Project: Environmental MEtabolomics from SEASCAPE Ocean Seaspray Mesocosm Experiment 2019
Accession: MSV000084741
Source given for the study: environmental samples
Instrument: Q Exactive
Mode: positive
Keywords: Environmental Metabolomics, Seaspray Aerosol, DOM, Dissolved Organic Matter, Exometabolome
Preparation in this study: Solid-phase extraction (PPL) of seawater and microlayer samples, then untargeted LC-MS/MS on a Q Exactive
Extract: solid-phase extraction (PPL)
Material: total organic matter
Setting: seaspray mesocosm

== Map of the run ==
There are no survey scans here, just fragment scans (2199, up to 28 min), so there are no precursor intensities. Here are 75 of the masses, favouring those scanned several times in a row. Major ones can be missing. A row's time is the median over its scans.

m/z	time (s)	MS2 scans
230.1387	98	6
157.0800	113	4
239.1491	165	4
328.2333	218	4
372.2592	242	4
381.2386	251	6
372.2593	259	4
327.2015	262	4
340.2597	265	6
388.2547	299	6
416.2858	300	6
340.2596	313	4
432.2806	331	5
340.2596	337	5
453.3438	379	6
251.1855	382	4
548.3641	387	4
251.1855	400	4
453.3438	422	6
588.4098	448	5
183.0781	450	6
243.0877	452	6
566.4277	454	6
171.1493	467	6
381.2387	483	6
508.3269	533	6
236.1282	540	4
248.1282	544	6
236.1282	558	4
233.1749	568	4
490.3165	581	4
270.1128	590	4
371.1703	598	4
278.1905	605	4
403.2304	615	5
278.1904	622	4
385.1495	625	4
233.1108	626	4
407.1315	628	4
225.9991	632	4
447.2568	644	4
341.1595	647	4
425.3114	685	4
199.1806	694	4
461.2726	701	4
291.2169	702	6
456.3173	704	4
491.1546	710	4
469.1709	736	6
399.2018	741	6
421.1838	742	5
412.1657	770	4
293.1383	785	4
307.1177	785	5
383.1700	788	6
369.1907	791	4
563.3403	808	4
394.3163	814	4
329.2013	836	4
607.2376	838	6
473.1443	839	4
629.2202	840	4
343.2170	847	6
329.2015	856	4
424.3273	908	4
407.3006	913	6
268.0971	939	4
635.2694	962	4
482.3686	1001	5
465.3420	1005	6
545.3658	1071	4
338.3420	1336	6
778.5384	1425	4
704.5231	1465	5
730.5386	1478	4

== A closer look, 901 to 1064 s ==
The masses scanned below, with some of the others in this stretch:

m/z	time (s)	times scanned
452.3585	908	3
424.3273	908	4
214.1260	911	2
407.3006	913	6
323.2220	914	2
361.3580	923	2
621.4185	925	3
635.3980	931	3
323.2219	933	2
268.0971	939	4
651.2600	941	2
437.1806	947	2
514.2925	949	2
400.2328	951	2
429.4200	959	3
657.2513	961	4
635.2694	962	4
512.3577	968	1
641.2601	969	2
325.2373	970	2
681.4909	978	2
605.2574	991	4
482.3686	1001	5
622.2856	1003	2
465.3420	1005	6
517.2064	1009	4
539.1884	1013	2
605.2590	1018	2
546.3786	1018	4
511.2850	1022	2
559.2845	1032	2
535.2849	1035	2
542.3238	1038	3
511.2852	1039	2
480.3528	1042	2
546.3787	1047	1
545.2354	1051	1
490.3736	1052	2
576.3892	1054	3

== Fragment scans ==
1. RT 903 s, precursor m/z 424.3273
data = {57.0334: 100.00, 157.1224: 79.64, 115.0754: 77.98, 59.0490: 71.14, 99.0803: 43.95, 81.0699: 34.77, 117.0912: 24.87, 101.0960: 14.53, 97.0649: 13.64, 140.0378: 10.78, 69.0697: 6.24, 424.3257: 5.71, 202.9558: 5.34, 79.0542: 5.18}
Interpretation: [M+NH4]+ of C21H42O7; best candidate, uncertain: C=CCOCC(C)OCC(C)OCC(C)OCC(C)OCC(C)OCC(C)O. Confidence 0.62. Class: Organooxygen compounds.
Peak assignments: 57.0334 C3H5O+; 59.0490 C3H7O+; 69.0697 C5H9+; 79.0542 C6H7+; 81.0699 C6H9+; 97.0649 C6H9O+; 99.0803 C6H11O+; 101.0960 C6H13O+; 115.0754 C6H11O2+; 117.0912 C6H13O2+; 157.1224 C9H17O2+; 424.3257 C21H46NO7+ precursor
Structure candidates for C21H42O7 [M+NH4]+, most likely first: C=CCOCC(C)OCC(C)OCC(C)OCC(C)OCC(C)OCC(C)O (0.62); C=CCOC(C)COC(C)COC(C)COC(C)COC(C)COC(C)CO (in silico) (0.03); none of these (0.35)

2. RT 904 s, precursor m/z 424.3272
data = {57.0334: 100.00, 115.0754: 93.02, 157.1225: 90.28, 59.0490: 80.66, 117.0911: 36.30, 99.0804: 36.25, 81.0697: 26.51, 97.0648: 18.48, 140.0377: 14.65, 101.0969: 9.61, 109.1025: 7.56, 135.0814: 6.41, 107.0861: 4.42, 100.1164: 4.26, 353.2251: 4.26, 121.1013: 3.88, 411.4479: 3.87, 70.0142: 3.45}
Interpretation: [M+NH4]+ of C21H42O7; best candidate, uncertain: C=CCOCC(C)OCC(C)OCC(C)OCC(C)OCC(C)OCC(C)O. Confidence 0.62. Class: Organooxygen compounds.
Peak assignments: 57.0334 C3H5O+; 59.0490 C3H7O+; 81.0697 C6H9+; 97.0648 C6H9O+; 99.0804 C6H11O+; 101.0969 C6H13O+; 107.0861 C8H11+; 115.0754 C6H11O2+; 117.0911 C6H13O2+; 135.0814 C9H11O+; 157.1225 C9H17O2+
Structure candidates for C21H42O7 [M+NH4]+, most likely first: C=CCOCC(C)OCC(C)OCC(C)OCC(C)OCC(C)OCC(C)O (0.62); C=CCOC(C)COC(C)COC(C)COC(C)COC(C)COC(C)CO (in silico) (0.03); none of these (0.35)

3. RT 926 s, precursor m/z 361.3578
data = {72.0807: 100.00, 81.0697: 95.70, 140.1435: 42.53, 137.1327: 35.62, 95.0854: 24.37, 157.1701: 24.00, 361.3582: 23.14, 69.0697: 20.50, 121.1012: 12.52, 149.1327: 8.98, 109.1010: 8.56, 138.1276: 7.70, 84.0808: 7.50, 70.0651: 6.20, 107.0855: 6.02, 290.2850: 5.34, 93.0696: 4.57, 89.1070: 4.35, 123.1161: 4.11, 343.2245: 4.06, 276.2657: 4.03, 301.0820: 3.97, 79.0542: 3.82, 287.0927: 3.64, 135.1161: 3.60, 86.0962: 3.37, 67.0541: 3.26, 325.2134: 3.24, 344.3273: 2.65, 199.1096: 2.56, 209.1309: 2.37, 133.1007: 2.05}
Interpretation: C24H45N2+; most likely C24H44N2 as [M+H]+. No structure assigned. Confidence 0.88.
Peak assignments: 69.0697 C5H9+; 70.0651 C4H8N+; 72.0807 C4H10N+; 81.0697 C6H9+; 84.0808 C5H10N+; 89.1070 C4H13N2+; 93.0696 C7H9+; 95.0854 C7H11+; 107.0855 C8H11+; 109.1010 C8H13+; 121.1012 C9H13+; 123.1161 C9H15+; 137.1327 C10H17+; 138.1276 C9H16N+; 140.1435 C9H18N+; 149.1327 C11H17+; 157.1701 C9H21N2+; 290.2850 C20H36N+ loss of C4H9N; 361.3582 C24H45N2+ precursor

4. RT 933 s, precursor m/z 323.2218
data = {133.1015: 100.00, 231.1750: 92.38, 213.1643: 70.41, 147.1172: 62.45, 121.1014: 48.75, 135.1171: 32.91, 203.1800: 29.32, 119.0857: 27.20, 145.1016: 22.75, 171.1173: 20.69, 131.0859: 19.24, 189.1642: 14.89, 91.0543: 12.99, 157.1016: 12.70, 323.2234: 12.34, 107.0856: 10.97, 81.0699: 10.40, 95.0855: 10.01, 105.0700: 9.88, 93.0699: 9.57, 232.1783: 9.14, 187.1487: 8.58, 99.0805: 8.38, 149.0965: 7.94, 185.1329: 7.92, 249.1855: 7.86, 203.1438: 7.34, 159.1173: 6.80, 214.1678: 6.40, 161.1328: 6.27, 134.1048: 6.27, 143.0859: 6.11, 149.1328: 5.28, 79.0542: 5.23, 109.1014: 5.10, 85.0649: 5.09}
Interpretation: Ion formula C19H31O4+; adduct and structure open. Confidence 1.00.
Peak assignments: 79.0542 C6H7+; 81.0699 C6H9+; 85.0649 C5H9O+; 91.0543 C7H7+; 93.0699 C7H9+; 95.0855 C7H11+; 99.0805 C6H11O+; 105.0700 C8H9+; 107.0856 C8H11+; 109.1014 C8H13+; 119.0857 C9H11+; 121.1014 C9H13+; 131.0859 C10H11+; 133.1015 C10H13+; 135.1171 C10H15+; 143.0859 C11H11+; 145.1016 C11H13+; 147.1172 C11H15+; 149.0965 C10H13O+; 149.1328 C11H17+; 157.1016 C12H13+; 159.1173 C12H15+; 161.1328 C12H17+; 171.1173 C13H15+; 187.1487 C14H19+; 189.1642 C14H21+; 203.1438 C14H19O+; 203.1800 C15H23+; 213.1643 C16H21+; 231.1750 C16H23O+ loss of C3H8O3; 249.1855 C16H25O2+ loss of C3H6O2; 323.2234 C19H31O4+ precursor

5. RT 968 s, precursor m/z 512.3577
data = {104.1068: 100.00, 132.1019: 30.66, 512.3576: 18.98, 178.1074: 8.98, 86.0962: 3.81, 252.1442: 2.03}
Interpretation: Ranked ion formulas (unconfirmed): C28H50NO7+ 0.84. Under C28H50NO7+: fragments: 178.1074 C7H16NO4+, 132.1019 C6H14NO2+, 104.1068 C5H14NO+.

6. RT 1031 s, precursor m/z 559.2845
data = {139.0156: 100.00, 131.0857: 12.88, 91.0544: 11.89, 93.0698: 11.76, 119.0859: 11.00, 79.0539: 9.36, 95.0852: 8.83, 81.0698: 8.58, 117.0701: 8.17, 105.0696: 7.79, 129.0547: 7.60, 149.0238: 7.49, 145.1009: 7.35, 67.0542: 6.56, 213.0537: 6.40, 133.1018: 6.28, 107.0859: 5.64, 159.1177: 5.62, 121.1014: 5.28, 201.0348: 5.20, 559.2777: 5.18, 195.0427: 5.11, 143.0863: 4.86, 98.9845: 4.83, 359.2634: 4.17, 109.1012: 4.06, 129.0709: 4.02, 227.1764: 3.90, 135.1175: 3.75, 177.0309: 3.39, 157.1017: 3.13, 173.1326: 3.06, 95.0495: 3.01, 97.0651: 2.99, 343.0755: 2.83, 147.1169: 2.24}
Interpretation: Ion formula probably C28H48O7PS+. Confidence 0.85.
Peak assignments: 67.0542 C5H7+; 79.0539 C6H7+; 81.0698 C6H9+; 91.0544 C7H7+; 93.0698 C7H9+; 95.0852 C7H11+; 98.9845 H4O4P+; 105.0696 C8H9+; 107.0859 C8H11+; 109.1012 C8H13+; 117.0701 C9H9+; 119.0859 C9H11+; 121.1014 C9H13+; 129.0547 C6H9O3+; 131.0857 C10H11+; 133.1018 C10H13+; 139.0156 C3H8O4P+; 143.0863 C11H11+; 145.1009 C11H13+; 149.0238 C8H5O3+; 159.1177 C12H15+; 201.0348 C5H14O4PS+; 213.0537 C13H9O3+

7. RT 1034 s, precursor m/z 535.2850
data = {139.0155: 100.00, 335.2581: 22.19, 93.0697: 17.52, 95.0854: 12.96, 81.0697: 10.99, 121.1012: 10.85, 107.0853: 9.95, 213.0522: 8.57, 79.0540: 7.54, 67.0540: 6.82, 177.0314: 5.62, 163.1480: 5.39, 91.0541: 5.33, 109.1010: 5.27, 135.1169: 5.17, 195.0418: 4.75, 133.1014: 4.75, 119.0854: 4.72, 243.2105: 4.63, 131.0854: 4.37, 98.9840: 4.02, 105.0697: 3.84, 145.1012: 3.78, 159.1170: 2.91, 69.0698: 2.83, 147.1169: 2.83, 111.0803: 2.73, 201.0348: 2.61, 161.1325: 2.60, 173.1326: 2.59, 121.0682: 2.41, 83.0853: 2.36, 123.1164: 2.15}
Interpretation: Fragments with one fitting formula: 163.1480 C12H19+, 135.1169 C10H15+, 121.1012 C9H13+, 109.1010 C8H13+, 107.0853 C8H11+, 95.0854 C7H11+, 93.0697 C7H9+, 91.0541 C7H7+, 81.0697 C6H9+, 79.0540 C6H7+, 67.0540 C5H7+.

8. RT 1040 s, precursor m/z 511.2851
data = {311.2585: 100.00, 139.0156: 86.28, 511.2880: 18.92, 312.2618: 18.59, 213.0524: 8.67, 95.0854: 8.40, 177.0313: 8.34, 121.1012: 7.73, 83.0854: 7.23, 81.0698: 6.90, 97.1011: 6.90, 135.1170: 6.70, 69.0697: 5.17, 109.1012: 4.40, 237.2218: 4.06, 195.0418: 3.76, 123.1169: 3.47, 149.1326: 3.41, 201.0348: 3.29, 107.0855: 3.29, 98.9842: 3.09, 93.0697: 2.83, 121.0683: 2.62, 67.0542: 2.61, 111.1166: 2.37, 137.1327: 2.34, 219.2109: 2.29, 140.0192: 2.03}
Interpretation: Fragments with one fitting formula: 135.1170 C10H15+, 121.1012 C9H13+, 97.1011 C7H13+, 95.0854 C7H11+, 83.0854 C6H11+, 81.0698 C6H9+, 69.0697 C5H9+.

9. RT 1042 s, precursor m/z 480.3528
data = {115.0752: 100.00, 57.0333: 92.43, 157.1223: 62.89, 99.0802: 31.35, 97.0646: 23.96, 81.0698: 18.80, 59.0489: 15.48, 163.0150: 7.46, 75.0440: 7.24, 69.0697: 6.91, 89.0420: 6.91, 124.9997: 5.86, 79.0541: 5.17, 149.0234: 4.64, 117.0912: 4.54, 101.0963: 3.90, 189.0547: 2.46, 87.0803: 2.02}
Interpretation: C24H50NO8+; most likely C24H46O8 as [M+NH4]+. No structure assigned. Confidence 0.97.
Peak assignments: 57.0333 C3H5O+; 59.0489 C3H7O+; 69.0697 C5H9+; 75.0440 C3H7O2+; 79.0541 C6H7+; 81.0698 C6H9+; 97.0646 C6H9O+; 99.0802 C6H11O+; 115.0752 C6H11O2+; 117.0912 C6H13O2+; 149.0234 C8H5O3+; 157.1223 C9H17O2+

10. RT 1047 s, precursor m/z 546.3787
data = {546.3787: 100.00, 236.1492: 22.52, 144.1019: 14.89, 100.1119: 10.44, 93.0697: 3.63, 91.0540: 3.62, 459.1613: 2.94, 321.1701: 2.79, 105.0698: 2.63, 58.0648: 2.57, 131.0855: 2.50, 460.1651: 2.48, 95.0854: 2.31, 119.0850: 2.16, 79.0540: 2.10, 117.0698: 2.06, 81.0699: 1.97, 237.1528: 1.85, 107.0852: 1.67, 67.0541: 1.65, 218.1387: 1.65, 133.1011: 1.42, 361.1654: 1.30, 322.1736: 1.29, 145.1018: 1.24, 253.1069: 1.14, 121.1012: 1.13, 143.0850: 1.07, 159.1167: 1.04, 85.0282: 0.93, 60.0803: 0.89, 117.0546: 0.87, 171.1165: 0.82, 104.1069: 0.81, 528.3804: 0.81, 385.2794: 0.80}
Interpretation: lyso-DGTS or lyso-DGTA betaine lipid; LDGTS 22:6; C32H51NO6; [M+H]+. Double-bond position and branching are not determined.
Peak assignments: 58.0648 C3H8N+; 67.0541 C5H7+; 79.0540 C6H7+; 81.0699 C6H9+; 85.0282 C4H5O2+; 91.0540 C7H7+; 93.0697 C7H9+; 95.0854 C7H11+; 100.1119 C6H14N+; 105.0698 C8H9+; 107.0852 C8H11+; 117.0698 C9H9+; 119.0850 C9H11+; 121.1012 C9H13+; 131.0855 C10H11+; 133.1011 C10H13+; 143.0850 C11H11+; 144.1019 C7H14NO2+; 145.1018 C11H13+; 159.1167 C12H15+; 218.1387 C10H20NO4+; 236.1492 C10H22NO5+; 253.1069 C13H17O5+; 321.1701 C18H25O5+; 361.1654 C20H25O6+; 546.3787 C32H52NO6+ precursor

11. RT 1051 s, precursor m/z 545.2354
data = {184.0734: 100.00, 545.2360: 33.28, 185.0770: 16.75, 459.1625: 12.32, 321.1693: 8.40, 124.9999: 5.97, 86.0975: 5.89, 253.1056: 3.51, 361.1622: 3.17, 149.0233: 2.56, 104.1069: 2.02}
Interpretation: Unknown.

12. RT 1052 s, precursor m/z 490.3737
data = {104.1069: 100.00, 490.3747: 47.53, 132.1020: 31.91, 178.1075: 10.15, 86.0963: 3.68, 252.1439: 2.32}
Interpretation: Ion formula C26H52NO7+; adduct and structure open. Confidence 0.99.
Peak assignments: 104.1069 C5H14NO+; 132.1020 C6H14NO2+; 178.1075 C7H16NO4+; 490.3747 C26H52NO7+ precursor

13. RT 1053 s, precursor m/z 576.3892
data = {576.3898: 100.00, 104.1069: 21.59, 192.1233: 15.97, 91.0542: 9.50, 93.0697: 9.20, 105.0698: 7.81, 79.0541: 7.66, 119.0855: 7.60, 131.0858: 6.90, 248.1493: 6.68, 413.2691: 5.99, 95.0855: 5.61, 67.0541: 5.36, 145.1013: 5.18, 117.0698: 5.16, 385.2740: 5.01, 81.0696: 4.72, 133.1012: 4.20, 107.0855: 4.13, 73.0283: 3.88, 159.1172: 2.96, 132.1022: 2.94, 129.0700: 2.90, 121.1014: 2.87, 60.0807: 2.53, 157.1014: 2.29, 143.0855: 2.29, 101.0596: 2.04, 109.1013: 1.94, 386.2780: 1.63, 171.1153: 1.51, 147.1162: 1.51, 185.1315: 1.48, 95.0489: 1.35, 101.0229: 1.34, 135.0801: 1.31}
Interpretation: Ion formula C33H54NO7+; adduct and structure open. Confidence 0.99.
Peak assignments: 60.0807 C3H10N+; 67.0541 C5H7+; 73.0283 C3H5O2+; 79.0541 C6H7+; 81.0696 C6H9+; 91.0542 C7H7+; 93.0697 C7H9+; 95.0489 C6H7O+; 95.0855 C7H11+; 101.0229 C4H5O3+; 101.0596 C5H9O2+; 104.1069 C5H14NO+; 105.0698 C8H9+; 107.0855 C8H11+; 109.1013 C8H13+; 117.0698 C9H9+; 119.0855 C9H11+; 121.1014 C9H13+; 129.0700 C10H9+; 131.0858 C10H11+; 132.1022 C6H14NO2+; 133.1012 C10H13+; 135.0801 C9H11O+; 143.0855 C11H11+; 145.1013 C11H13+; 147.1162 C11H15+; 157.1014 C12H13+; 159.1172 C12H15+; 185.1315 C14H17+; 192.1233 C8H18NO4+; 248.1493 C11H22NO5+; 385.2740 C25H37O3+; 413.2691 C26H37O4+; 576.3898 C33H54NO7+ precursor

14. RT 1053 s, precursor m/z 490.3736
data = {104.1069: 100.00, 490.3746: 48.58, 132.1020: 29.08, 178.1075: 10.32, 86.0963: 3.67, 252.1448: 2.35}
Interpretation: Ion formula C26H52NO7+; adduct and structure open. Confidence 0.99.
Peak assignments: 104.1069 C5H14NO+; 132.1020 C6H14NO2+; 178.1075 C7H16NO4+; 490.3746 C26H52NO7+ precursor

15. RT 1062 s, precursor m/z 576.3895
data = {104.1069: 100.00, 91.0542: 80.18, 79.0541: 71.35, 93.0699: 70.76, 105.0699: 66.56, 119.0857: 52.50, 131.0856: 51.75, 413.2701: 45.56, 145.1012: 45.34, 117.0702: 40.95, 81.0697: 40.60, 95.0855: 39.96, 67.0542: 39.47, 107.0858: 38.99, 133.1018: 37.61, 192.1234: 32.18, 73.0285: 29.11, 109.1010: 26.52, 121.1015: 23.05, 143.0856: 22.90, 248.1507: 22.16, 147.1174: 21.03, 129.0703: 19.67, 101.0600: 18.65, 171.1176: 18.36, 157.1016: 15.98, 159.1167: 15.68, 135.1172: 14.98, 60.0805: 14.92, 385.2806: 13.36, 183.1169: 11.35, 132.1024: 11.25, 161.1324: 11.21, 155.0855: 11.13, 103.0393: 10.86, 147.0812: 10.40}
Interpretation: Ion formula C33H54NO7+; adduct and structure open. Confidence 0.91.
Peak assignments: 60.0805 C3H10N+; 67.0542 C5H7+; 73.0285 C3H5O2+; 79.0541 C6H7+; 81.0697 C6H9+; 91.0542 C7H7+; 93.0699 C7H9+; 95.0855 C7H11+; 101.0600 C5H9O2+; 103.0393 C4H7O3+; 104.1069 C5H14NO+; 105.0699 C8H9+; 107.0858 C8H11+; 109.1010 C8H13+; 117.0702 C9H9+; 119.0857 C9H11+; 121.1015 C9H13+; 129.0703 C10H9+; 131.0856 C10H11+; 132.1024 C6H14NO2+; 133.1018 C10H13+; 135.1172 C10H15+; 143.0856 C11H11+; 145.1012 C11H13+; 147.0812 C10H11O+; 147.1174 C11H15+; 155.0855 C12H11+; 157.1016 C12H13+; 159.1167 C12H15+; 161.1324 C12H17+; 171.1176 C13H15+; 183.1169 C14H15+; 192.1234 C8H18NO4+

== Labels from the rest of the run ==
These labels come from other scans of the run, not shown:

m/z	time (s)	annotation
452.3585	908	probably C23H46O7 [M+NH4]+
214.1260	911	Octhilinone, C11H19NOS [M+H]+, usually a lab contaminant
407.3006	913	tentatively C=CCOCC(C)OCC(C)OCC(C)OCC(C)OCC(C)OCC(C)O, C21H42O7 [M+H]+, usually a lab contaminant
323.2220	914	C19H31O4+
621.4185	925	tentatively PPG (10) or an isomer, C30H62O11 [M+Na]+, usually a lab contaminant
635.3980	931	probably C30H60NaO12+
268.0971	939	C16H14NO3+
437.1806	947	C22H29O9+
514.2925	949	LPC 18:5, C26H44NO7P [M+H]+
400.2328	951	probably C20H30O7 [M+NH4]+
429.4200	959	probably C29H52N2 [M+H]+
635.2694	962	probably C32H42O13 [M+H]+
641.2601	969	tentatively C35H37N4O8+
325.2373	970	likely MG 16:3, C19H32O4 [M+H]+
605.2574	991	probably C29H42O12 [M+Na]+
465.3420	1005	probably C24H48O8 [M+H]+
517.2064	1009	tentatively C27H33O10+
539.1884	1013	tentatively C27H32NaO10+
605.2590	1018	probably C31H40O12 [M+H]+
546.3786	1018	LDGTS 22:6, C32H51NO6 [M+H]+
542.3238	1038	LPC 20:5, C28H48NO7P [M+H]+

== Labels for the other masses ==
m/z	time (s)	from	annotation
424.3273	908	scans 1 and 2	tentatively C=CCOCC(C)OCC(C)OCC(C)OCC(C)OCC(C)OCC(C)O, C21H42O7 [M+NH4]+, usually a lab contaminant
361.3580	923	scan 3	probably C24H44N2 [M+H]+
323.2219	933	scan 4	C19H31O4+
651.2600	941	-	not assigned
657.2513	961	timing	probably [M+Na]+ of the molecule that gives 635.2694 (C32H42O13)
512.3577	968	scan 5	not assigned
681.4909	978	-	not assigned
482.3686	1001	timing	probably [M+NH4]+ of the molecule that gives 465.3420 (C24H48O8)
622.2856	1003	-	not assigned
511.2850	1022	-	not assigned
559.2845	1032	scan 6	tentatively C28H48O7PS+
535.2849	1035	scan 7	not assigned
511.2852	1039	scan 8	not assigned
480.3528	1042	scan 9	probably C24H46O8 [M+NH4]+
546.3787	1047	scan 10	LDGTS 22:6, C32H51NO6 [M+H]+
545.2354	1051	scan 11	not assigned
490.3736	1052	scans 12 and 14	C26H52NO7+
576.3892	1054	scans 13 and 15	C33H54NO7+

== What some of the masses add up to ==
- At 962 s, 2 masses probably come from one molecule, C32H42O13: 635.2694 [M+H]+ and 657.2513 [M+Na]+.
- At 1005 s, 2 masses probably come from one molecule, C24H48O8: 465.3420 [M+H]+ and 482.3686 [M+NH4]+.